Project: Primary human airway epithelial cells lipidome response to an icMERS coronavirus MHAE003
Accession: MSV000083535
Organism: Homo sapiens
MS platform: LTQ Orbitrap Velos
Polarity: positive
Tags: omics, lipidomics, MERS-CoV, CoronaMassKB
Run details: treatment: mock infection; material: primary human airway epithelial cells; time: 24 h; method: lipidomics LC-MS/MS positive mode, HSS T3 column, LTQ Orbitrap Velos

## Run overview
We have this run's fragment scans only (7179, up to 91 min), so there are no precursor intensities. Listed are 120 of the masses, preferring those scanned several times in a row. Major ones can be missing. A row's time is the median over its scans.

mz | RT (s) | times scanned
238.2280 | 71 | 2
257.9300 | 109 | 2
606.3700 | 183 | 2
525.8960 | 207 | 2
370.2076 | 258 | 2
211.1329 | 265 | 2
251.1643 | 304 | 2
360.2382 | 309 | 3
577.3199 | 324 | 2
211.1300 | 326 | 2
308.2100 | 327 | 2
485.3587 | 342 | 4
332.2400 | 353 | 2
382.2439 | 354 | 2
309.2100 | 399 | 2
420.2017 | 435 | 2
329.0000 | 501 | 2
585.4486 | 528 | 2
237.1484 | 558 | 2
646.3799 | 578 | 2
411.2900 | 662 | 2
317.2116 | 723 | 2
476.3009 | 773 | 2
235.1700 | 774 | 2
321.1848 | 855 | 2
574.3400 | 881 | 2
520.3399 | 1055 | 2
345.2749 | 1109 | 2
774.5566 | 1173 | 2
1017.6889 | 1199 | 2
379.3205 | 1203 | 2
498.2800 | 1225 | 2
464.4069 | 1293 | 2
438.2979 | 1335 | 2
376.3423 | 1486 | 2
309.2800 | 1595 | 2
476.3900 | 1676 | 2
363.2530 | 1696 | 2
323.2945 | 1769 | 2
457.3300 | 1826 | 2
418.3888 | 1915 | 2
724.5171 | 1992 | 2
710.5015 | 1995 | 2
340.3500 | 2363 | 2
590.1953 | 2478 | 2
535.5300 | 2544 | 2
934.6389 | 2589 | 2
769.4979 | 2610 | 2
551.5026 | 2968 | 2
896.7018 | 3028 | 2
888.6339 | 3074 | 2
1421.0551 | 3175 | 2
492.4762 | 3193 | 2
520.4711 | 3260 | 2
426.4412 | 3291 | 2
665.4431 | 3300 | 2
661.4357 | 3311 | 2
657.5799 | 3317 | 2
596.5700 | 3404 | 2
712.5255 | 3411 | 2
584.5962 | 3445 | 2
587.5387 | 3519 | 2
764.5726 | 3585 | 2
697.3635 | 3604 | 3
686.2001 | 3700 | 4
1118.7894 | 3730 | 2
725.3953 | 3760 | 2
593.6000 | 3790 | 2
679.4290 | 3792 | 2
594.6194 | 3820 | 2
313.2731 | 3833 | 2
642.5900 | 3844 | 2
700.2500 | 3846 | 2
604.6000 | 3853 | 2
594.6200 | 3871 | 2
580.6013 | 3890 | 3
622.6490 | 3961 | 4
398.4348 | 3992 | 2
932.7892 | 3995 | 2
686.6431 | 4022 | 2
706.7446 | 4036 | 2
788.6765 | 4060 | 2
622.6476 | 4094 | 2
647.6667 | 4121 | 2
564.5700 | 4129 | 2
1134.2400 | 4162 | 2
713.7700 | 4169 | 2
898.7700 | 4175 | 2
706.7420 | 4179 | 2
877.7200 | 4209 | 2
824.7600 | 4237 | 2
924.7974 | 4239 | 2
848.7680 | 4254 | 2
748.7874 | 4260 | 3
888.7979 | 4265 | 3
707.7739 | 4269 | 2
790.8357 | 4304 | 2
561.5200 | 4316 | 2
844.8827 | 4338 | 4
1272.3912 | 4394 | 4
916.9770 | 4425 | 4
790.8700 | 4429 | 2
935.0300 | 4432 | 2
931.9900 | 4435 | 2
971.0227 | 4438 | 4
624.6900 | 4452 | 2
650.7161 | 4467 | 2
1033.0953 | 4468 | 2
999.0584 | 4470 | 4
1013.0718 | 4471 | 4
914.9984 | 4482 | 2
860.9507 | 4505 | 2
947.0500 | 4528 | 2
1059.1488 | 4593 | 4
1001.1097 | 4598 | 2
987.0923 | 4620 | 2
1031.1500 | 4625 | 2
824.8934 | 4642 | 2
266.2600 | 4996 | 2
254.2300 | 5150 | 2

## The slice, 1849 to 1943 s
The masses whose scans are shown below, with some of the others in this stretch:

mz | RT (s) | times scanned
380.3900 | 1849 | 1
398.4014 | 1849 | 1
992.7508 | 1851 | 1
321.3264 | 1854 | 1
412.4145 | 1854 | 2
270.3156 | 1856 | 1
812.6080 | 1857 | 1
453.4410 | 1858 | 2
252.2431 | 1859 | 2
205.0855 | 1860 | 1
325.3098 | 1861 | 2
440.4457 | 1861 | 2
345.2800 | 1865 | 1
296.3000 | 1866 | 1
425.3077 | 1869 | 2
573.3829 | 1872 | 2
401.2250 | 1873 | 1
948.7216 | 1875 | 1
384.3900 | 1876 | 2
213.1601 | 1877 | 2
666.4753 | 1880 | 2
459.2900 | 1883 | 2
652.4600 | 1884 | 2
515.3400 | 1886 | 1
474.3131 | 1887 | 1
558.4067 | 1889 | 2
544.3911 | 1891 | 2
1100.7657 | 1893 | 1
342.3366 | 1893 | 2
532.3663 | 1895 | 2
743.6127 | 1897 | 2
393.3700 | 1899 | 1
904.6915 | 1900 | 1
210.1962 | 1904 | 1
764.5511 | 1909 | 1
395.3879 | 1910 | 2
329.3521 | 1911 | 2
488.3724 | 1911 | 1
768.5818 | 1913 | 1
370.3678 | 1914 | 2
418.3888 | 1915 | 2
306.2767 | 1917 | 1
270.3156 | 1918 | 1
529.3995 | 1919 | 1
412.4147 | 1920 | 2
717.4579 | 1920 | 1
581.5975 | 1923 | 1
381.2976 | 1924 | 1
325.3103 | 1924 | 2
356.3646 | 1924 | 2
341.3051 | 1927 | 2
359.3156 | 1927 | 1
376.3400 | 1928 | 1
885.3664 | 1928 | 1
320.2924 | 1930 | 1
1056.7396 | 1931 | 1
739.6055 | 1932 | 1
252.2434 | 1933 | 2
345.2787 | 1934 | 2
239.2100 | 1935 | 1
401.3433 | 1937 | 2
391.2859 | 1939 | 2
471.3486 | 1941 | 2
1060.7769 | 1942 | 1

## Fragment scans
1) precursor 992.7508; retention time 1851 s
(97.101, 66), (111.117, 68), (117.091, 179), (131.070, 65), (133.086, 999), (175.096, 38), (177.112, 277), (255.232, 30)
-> C50H106NO17+; most likely C50H102O17 as [M+NH4]+. No structure assigned. (p = 0.89).
Peak assignments:
  97.101: C7H13+
  111.117: C8H15+
  117.091: C6H13O2+
  131.070: C6H11O3+
  133.086: C6H13O3+
  177.112: C8H17O4+
Candidates for C50H102O17 [M+NH4]+, with the chance of each:
  CCCCCCCCCCCCCCCCCCOCCOCCOCCOCCOCCOCCOCCOCCOCCOCCOCCOCCOCCOCCOCCOCCO, p=0.50
  CC(C)CCCCCCCCCCCCCCCOCCOCCOCCOCCOCCOCCOCCOCCOCCOCCOCCOCCOCCOCCOCCOCCO, p=0.05
  none of these, p=0.45

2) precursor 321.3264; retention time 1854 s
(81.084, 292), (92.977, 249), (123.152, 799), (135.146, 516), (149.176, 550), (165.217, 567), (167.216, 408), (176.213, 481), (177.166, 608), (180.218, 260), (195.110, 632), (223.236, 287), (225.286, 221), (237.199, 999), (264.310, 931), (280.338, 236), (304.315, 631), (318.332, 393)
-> Best ion formula, uncertain: C21H41N2+. A better scan would help confirm this. Much of the strong signal is not assigned to this ion.

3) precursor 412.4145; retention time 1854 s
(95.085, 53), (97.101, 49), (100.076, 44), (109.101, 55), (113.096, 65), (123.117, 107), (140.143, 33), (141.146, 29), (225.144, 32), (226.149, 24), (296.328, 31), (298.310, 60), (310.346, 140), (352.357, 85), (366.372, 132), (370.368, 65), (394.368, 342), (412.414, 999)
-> Best ion formula, uncertain: C26H54NO2+. A better scan would help confirm this. (p = 0.69).
Peak assignments:
  95.085: C7H11+
  97.101: C7H13+
  100.076: C5H10NO+
  109.101: C8H13+
  113.096: C7H13O+
  123.117: C9H15+
  140.143: C9H18N+
  298.310: C19H40NO+ (loss of C7H14O)
  310.346: C21H44N+ (loss of C5H10O2)
  352.357: C23H46NO+ (loss of C3H8O)
  366.372: C24H48NO+ (loss of C2H6O)
  370.368: C23H48NO2+ (loss of C3H6)
  412.414: C26H54NO2+ (precursor)

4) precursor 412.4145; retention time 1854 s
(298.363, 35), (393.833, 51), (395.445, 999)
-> Best ion formula, uncertain: C26H54NO2+. Much of the strong signal is not assigned to this ion.

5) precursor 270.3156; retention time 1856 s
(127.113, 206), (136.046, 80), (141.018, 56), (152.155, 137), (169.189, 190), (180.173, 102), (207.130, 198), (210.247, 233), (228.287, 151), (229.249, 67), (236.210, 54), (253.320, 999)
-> Ion formula C18H40N+; adduct and structure open. Much of the strong signal is not assigned to this ion.

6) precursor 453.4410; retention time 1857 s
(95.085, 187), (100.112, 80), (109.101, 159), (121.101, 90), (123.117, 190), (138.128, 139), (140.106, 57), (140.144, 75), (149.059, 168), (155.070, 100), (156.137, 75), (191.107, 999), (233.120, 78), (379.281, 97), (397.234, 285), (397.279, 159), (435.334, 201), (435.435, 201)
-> By mass alone: 140.144 C9H18N+, 138.128 C9H16N+, 123.117 C9H15+, 121.101 C9H13+, 109.101 C8H13+, 100.112 C6H14N+, 95.085 C7H11+.

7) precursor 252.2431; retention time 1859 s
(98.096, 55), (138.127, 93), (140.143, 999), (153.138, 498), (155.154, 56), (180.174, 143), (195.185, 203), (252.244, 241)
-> C15H30N3+; most likely C15H29N3 as [M+H]+. No structure assigned. (p = 0.98).
Peak assignments:
  98.096: C6H12N+ (loss of C9H18N2)
  138.127: C9H16N+ (loss of C6H14N2)
  140.143: C9H18N+ (loss of C6H12N2)
  153.138: C9H17N2+ (loss of C6H13N)
  155.154: C9H19N2+ (loss of C6H11N)
  180.174: C12H22N+ (loss of C3H8N2)
  195.185: C12H23N2+ (loss of C3H7N)
  252.244: C15H30N3+ (precursor)

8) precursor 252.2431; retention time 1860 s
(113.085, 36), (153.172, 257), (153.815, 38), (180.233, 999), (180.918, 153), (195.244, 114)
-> Ion formula C15H30N3+; adduct and structure open. A better scan would help confirm this. Much of the strong signal is not assigned to this ion.

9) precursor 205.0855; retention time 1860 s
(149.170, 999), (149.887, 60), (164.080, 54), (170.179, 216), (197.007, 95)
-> Best ion formula, uncertain: C12H13O3+. Much of the strong signal is not assigned to this ion.

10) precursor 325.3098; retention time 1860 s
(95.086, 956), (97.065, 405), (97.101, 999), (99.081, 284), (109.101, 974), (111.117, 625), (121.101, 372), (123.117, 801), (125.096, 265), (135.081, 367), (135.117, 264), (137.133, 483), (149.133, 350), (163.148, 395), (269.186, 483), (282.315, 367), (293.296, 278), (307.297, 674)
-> C21H41O2+; most likely C21H40O2 as [M+H]+. No structure assigned. (p = 0.87).
Peak assignments:
  95.086: C7H11+
  97.065: C6H9O+
  97.101: C7H13+
  99.081: C6H11O+
  109.101: C8H13+
  111.117: C8H15+
  121.101: C9H13+
  123.117: C9H15+
  125.096: C8H13O+
  135.117: C10H15+
  137.133: C10H17+ (loss of C11H24O2)
  149.133: C11H17+
  163.148: C12H19+

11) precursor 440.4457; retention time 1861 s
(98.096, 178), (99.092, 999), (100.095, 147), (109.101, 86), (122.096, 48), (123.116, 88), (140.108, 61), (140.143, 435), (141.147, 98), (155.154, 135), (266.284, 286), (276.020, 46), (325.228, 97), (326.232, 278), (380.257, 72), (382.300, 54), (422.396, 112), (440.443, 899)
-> By mass alone: 155.154 C9H19N2+, 140.143 C9H18N+, 140.108 C8H14NO+, 123.116 C9H15+, 109.101 C8H13+, 99.092 C5H11N2+, 98.096 C6H12N+.

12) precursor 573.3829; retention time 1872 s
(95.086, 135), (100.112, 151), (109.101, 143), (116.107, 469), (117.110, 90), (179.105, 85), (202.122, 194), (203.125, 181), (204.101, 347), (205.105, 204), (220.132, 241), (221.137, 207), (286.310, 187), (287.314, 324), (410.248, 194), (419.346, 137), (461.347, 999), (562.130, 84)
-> By mass alone: 109.101 C8H13+, 100.112 C6H14N+, 95.086 C7H11+.

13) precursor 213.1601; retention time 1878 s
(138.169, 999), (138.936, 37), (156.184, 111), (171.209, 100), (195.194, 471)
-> Ion formula C11H21N2O2+; adduct and structure open. A better scan would help confirm this. Much of the strong signal is not assigned to this ion.

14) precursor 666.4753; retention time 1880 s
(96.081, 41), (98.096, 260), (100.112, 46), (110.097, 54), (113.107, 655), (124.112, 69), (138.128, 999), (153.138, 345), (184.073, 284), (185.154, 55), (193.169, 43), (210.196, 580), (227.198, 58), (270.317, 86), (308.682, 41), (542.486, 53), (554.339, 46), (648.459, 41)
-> By mass alone: 153.138 C9H17N2+, 138.128 C9H16N+, 124.112 C8H14N+, 113.107 C6H13N2+, 110.097 C7H12N+, 98.096 C6H12N+.

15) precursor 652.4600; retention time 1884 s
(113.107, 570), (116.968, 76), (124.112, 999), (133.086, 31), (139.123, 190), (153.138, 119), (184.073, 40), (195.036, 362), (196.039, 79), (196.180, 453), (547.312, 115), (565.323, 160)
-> By mass alone: 153.138 C9H17N2+, 139.123 C8H15N2+, 124.112 C8H14N+, 113.107 C6H13N2+.

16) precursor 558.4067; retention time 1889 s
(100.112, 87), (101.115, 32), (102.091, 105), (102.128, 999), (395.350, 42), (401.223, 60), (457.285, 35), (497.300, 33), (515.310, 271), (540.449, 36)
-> By mass alone: 102.128 C6H16N+, 100.112 C6H14N+.

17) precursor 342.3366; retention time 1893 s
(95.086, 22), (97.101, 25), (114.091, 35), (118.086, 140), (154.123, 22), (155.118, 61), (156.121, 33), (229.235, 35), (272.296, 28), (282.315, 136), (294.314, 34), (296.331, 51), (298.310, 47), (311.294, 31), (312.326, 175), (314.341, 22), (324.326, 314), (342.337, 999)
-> Best ion formula, uncertain: C21H44NO2+. (p = 0.79).
Peak assignments:
  95.086: C7H11+
  97.101: C7H13+
  114.091: C6H12NO+
  118.086: C5H12NO2+
  154.123: C9H16NO+
  272.296: C17H38NO+ (loss of C4H6O)
  282.315: C19H40N+ (loss of C2H4O2)
  294.314: C20H40N+ (loss of CH4O2)
  296.331: C20H42N+ (loss of CH2O2)
  298.310: C19H40NO+ (loss of C2H4O)
  311.294: C20H39O2+ (loss of CH5N)
  312.326: C20H42NO+ (loss of CH2O)
  314.341: C20H44NO+ (loss of CO)
  324.326: C21H42NO+ (loss of H2O)
  342.337: C21H44NO2+ (precursor)

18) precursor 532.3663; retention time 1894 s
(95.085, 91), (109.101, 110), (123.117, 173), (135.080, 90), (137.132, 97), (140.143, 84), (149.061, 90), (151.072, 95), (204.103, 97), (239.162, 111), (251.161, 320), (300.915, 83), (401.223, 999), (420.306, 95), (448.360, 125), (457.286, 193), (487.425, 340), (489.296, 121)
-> By mass alone: 140.143 C9H18N+, 137.132 C10H17+, 123.117 C9H15+, 109.101 C8H13+, 95.085 C7H11+.

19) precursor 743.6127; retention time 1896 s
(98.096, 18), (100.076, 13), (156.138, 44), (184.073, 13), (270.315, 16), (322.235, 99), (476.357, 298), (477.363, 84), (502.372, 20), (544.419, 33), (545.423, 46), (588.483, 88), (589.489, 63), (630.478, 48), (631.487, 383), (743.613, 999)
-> Tentative formulas, best first: C42H83N2O8+ 0.21.

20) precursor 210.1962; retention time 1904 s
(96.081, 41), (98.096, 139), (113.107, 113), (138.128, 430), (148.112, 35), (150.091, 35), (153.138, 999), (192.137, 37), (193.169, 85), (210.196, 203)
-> C12H24N3+; most likely C12H23N3 as [M+H]+. No structure assigned. (p = 0.85).
Peak assignments:
  96.081: C6H10N+ (loss of C6H14N2)
  98.096: C6H12N+ (loss of C6H12N2)
  113.107: C6H13N2+ (loss of C6H11N)
  138.128: C9H16N+ (loss of C3H8N2)
  153.138: C9H17N2+ (loss of C3H7N)
  193.169: C12H21N2+ (loss of NH3)
  210.196: C12H24N3+ (precursor)

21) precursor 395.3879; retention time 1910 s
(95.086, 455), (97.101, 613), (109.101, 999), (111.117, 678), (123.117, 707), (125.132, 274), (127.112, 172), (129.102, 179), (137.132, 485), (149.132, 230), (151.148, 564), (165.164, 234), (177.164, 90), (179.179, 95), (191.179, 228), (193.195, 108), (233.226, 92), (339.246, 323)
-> C26H51O2+ fits the precursor's mass; [M+H]+ of C26H50O2. Structure not assigned.
Peak assignments:
  95.086: C7H11+
  97.101: C7H13+
  109.101: C8H13+
  111.117: C8H15+
  123.117: C9H15+
  125.132: C9H17+
  127.112: C8H15O+
  137.132: C10H17+
  149.132: C11H17+
  151.148: C11H19+
  165.164: C12H21+
  177.164: C13H21+
  179.179: C13H23+
  191.179: C14H23+
  193.195: C14H25+

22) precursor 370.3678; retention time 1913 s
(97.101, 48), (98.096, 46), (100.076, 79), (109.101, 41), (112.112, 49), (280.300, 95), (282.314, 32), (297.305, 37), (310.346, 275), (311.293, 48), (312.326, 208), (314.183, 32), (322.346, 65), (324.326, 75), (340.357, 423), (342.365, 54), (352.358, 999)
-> C23H48NO2+; most likely C23H47NO2 as [M+H]+. No structure assigned. (p = 0.79).
Peak assignments:
  97.101: C7H13+
  98.096: C6H12N+
  100.076: C5H10NO+
  109.101: C8H13+
  112.112: C7H14N+
  280.300: C19H38N+ (loss of C4H10O2)
  310.346: C21H44N+ (loss of C2H4O2)
  311.293: C20H39O2+ (loss of C3H9N)
  312.326: C20H42NO+ (loss of C3H6O)
  322.346: C22H44N+ (loss of CH4O2)
  324.326: C21H42NO+ (loss of C2H6O)
  340.357: C22H46NO+ (loss of CH2O)
  352.358: C23H46NO+ (loss of H2O)

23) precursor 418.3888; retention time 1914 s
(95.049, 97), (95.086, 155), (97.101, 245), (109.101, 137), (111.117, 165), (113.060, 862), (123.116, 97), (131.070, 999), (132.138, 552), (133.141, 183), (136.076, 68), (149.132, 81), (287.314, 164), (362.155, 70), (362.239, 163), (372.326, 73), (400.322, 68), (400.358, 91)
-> Tentative formulas, best first: C24H52NO4+ 0.63. Assuming C24H52NO4+: fragment formulas: 149.132 C11H17+, 131.070 C6H11O3+, 123.116 C9H15+, 113.060 C6H9O2+, 111.117 C8H15+, 109.101 C8H13+, 97.101 C7H13+, 95.086 C7H11+, 95.049 C6H7O+.

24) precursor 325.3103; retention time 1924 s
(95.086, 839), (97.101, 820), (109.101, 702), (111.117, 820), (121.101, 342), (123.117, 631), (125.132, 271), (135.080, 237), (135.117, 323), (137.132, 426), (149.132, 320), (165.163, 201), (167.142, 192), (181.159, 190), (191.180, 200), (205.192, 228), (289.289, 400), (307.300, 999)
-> C21H41O2+; most likely C21H40O2 as [M+H]+. No structure assigned. (p = 0.91). Likely class: Fatty Acyls.
Peak assignments:
  95.086: C7H11+
  97.101: C7H13+
  109.101: C8H13+
  111.117: C8H15+
  121.101: C9H13+
  123.117: C9H15+
  125.132: C9H17+
  135.117: C10H15+
  137.132: C10H17+ (loss of C11H24O2)
  149.132: C11H17+
  165.163: C12H21+ (loss of C9H20O2)
  167.142: C11H19O+ (loss of C10H22O)
  181.159: C12H21O+ (loss of C9H20O)
  289.289: C21H37+ (loss of 2 H2O)
  307.300: C21H39O+ (loss of H2O)

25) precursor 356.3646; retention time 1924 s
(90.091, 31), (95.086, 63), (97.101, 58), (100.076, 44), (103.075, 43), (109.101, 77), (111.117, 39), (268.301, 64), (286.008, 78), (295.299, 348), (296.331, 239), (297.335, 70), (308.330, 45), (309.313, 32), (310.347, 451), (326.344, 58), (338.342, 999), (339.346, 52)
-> By mass alone: 109.101 C8H13+, 97.101 C7H13+, 95.086 C7H11+.

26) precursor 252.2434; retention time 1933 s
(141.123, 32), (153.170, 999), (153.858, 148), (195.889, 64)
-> Ion formula C15H30N3+; adduct and structure open. A better scan would help confirm this. Much of the strong signal is not assigned to this ion.

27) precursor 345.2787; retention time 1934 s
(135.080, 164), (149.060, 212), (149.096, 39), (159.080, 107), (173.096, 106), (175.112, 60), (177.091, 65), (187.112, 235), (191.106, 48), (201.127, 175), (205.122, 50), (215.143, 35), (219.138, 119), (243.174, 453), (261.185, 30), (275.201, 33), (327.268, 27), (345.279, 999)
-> Ion formula C23H37O2+; adduct and structure open. (p = 0.93).
Peak assignments:
  135.080: C9H11O+
  149.060: C9H9O2+ (loss of C14H28)
  149.096: C10H13O+ (loss of C13H24O)
  159.080: C11H11O+ (loss of C12H26O)
  173.096: C12H13O+ (loss of C11H24O)
  175.112: C12H15O+ (loss of C11H22O)
  177.091: C11H13O2+ (loss of C12H24)
  187.112: C13H15O+ (loss of C10H22O)
  191.106: C12H15O2+ (loss of C11H22)
  201.127: C14H17O+ (loss of C9H20O)
  205.122: C13H17O2+ (loss of C10H20)
  215.143: C15H19O+ (loss of C8H18O)
  219.138: C14H19O2+ (loss of C9H18)
  243.174: C17H23O+ (loss of C6H14O)
  261.185: C17H25O2+ (loss of C6H12)
  275.201: C18H27O2+ (loss of C5H10)
  327.268: C23H35O+ (loss of H2O)
  345.279: C23H37O2+ (precursor)

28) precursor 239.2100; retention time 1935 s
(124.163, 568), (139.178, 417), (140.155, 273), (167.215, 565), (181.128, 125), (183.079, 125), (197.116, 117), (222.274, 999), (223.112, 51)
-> Best ion formula, uncertain: C14H27N2O+. A better scan would help confirm this. Much of the strong signal is not assigned to this ion.

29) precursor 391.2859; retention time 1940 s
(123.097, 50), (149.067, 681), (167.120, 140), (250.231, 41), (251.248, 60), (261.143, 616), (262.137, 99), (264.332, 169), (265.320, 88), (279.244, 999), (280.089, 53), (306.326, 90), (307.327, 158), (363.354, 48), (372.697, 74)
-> Ion formula C24H39O4+; adduct and structure open. A better scan would help confirm this. Much of the strong signal is not assigned to this ion.

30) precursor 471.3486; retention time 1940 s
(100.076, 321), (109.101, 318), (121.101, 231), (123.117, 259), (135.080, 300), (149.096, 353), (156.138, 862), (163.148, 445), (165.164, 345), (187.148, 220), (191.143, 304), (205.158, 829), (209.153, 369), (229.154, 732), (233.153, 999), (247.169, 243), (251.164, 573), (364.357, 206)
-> C30H47O4+; most likely C30H46O4 as [M+H]+. No structure assigned. (p = 0.75).
Peak assignments:
  109.101: C8H13+
  121.101: C9H13+
  123.117: C9H15+
  135.080: C9H11O+
  149.096: C10H13O+
  163.148: C12H19+
  165.164: C12H21+
  187.148: C14H19+
  191.143: C13H19O+
  205.158: C14H21O+
  209.153: C13H21O2+
  233.153: C15H21O2+
  247.169: C16H23O2+
  251.164: C15H23O3+
Candidates for C30H46O4 [M+H]+, with the chance of each:
  enoxolone, CC1(C(=O)O)CCC2(C)CCC3(C)C(=CC(=O)C4C5(C)CCC(O)C(C)(C)C5CCC43C)C2C1, p=0.28
  C=C1CCC(CC=C(C)CCC=C(CCC=C(C)C)C(=O)O)C(C)(C)C1CCC(C)=CC(=O)O, p=0.09
  Obtusilin, CC1CCC2(C(=O)O)CCC3(C)C(=CC(=O)C4C5(C)CCC(O)C(C)(C)C5CCC43C)C2C1C, p=0.03
  none of these, p=0.60

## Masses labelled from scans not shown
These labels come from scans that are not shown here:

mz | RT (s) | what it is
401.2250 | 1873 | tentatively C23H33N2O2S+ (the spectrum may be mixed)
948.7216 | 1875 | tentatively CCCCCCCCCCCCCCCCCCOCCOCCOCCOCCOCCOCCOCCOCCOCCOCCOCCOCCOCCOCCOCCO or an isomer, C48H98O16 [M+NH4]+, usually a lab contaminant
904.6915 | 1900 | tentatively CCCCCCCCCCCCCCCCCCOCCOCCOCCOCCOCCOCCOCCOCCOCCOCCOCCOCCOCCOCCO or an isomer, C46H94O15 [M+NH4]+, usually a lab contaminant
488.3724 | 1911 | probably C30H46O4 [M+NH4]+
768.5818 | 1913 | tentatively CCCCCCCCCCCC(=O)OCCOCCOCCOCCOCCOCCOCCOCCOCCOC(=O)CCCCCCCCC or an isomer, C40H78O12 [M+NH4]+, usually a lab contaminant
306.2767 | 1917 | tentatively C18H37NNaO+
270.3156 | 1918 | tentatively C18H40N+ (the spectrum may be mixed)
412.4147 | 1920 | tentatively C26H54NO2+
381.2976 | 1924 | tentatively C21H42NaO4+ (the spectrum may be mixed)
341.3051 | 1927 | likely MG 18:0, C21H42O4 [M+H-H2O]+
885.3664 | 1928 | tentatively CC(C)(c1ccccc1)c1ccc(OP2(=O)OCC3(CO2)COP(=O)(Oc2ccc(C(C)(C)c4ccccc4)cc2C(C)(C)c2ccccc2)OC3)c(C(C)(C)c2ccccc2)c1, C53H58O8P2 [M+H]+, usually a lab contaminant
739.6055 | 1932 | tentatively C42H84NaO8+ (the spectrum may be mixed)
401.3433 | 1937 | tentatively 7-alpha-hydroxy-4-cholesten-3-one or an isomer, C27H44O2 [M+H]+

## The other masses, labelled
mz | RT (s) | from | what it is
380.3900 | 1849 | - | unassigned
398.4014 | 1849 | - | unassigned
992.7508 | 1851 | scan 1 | probably C50H102O17 [M+NH4]+
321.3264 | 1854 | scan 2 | tentatively C21H41N2+ (the spectrum may be mixed)
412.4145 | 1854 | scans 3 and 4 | tentatively C26H54NO2+
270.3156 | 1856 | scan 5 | probably C18H40N+ (the spectrum may be mixed)
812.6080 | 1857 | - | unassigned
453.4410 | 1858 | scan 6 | unassigned
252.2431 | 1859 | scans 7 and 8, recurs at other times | probably C15H29N3 [M+H]+ (perhaps background, or a peak's tail)
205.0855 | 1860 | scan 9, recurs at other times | tentatively C12H13O3+ (the spectrum may be mixed) (perhaps background, or a peak's tail)
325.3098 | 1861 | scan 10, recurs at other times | probably C21H40O2 [M+H]+ (perhaps background, or a peak's tail)
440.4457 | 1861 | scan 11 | unassigned
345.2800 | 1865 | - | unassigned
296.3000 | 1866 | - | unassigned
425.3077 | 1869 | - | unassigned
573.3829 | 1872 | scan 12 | unassigned
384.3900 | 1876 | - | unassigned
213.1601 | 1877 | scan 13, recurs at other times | probably C11H21N2O2+ (the spectrum may be mixed) (perhaps background, or a peak's tail)
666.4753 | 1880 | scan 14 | unassigned
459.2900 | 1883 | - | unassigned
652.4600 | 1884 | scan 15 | unassigned
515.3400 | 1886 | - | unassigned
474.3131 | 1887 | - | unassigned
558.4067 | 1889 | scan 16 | unassigned
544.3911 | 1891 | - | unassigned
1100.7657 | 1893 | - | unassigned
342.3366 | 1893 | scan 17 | tentatively C21H44NO2+
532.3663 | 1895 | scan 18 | unassigned
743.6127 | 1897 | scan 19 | unassigned
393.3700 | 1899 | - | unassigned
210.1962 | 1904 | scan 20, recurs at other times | probably C12H23N3 [M+H]+ (perhaps background, or a peak's tail)
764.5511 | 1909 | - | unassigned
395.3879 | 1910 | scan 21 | probably C26H50O2 [M+H]+
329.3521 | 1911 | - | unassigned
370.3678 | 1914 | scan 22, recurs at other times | probably C23H47NO2 [M+H]+ (perhaps background, or a peak's tail)
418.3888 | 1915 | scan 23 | unassigned
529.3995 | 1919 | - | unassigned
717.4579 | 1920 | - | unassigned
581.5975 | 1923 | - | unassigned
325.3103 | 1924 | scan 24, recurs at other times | probably C21H40O2 [M+H]+ (perhaps background, or a peak's tail)
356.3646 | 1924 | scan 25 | unassigned
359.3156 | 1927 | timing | probably [M+H]+ of the molecule that gives 341.3051 (likely MG 18:0)
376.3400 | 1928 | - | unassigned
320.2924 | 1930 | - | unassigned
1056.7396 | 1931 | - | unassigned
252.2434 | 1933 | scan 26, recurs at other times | probably C15H30N3+ (the spectrum may be mixed) (perhaps background, or a peak's tail)
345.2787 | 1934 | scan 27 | C23H37O2+
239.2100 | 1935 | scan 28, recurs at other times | tentatively C14H27N2O+ (the spectrum may be mixed) (perhaps background, or a peak's tail)
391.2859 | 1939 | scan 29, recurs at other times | probably C24H39O4+ (the spectrum may be mixed) (perhaps background, or a peak's tail)
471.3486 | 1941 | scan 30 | probably C30H46O4 [M+H]+
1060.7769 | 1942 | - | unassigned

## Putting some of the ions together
- At 1927 s, 2 masses probably come from one molecule, likely MG 18:0 (C21H42O4): 341.3051 [M+H-H2O]+ and 359.3156 [M+H]+.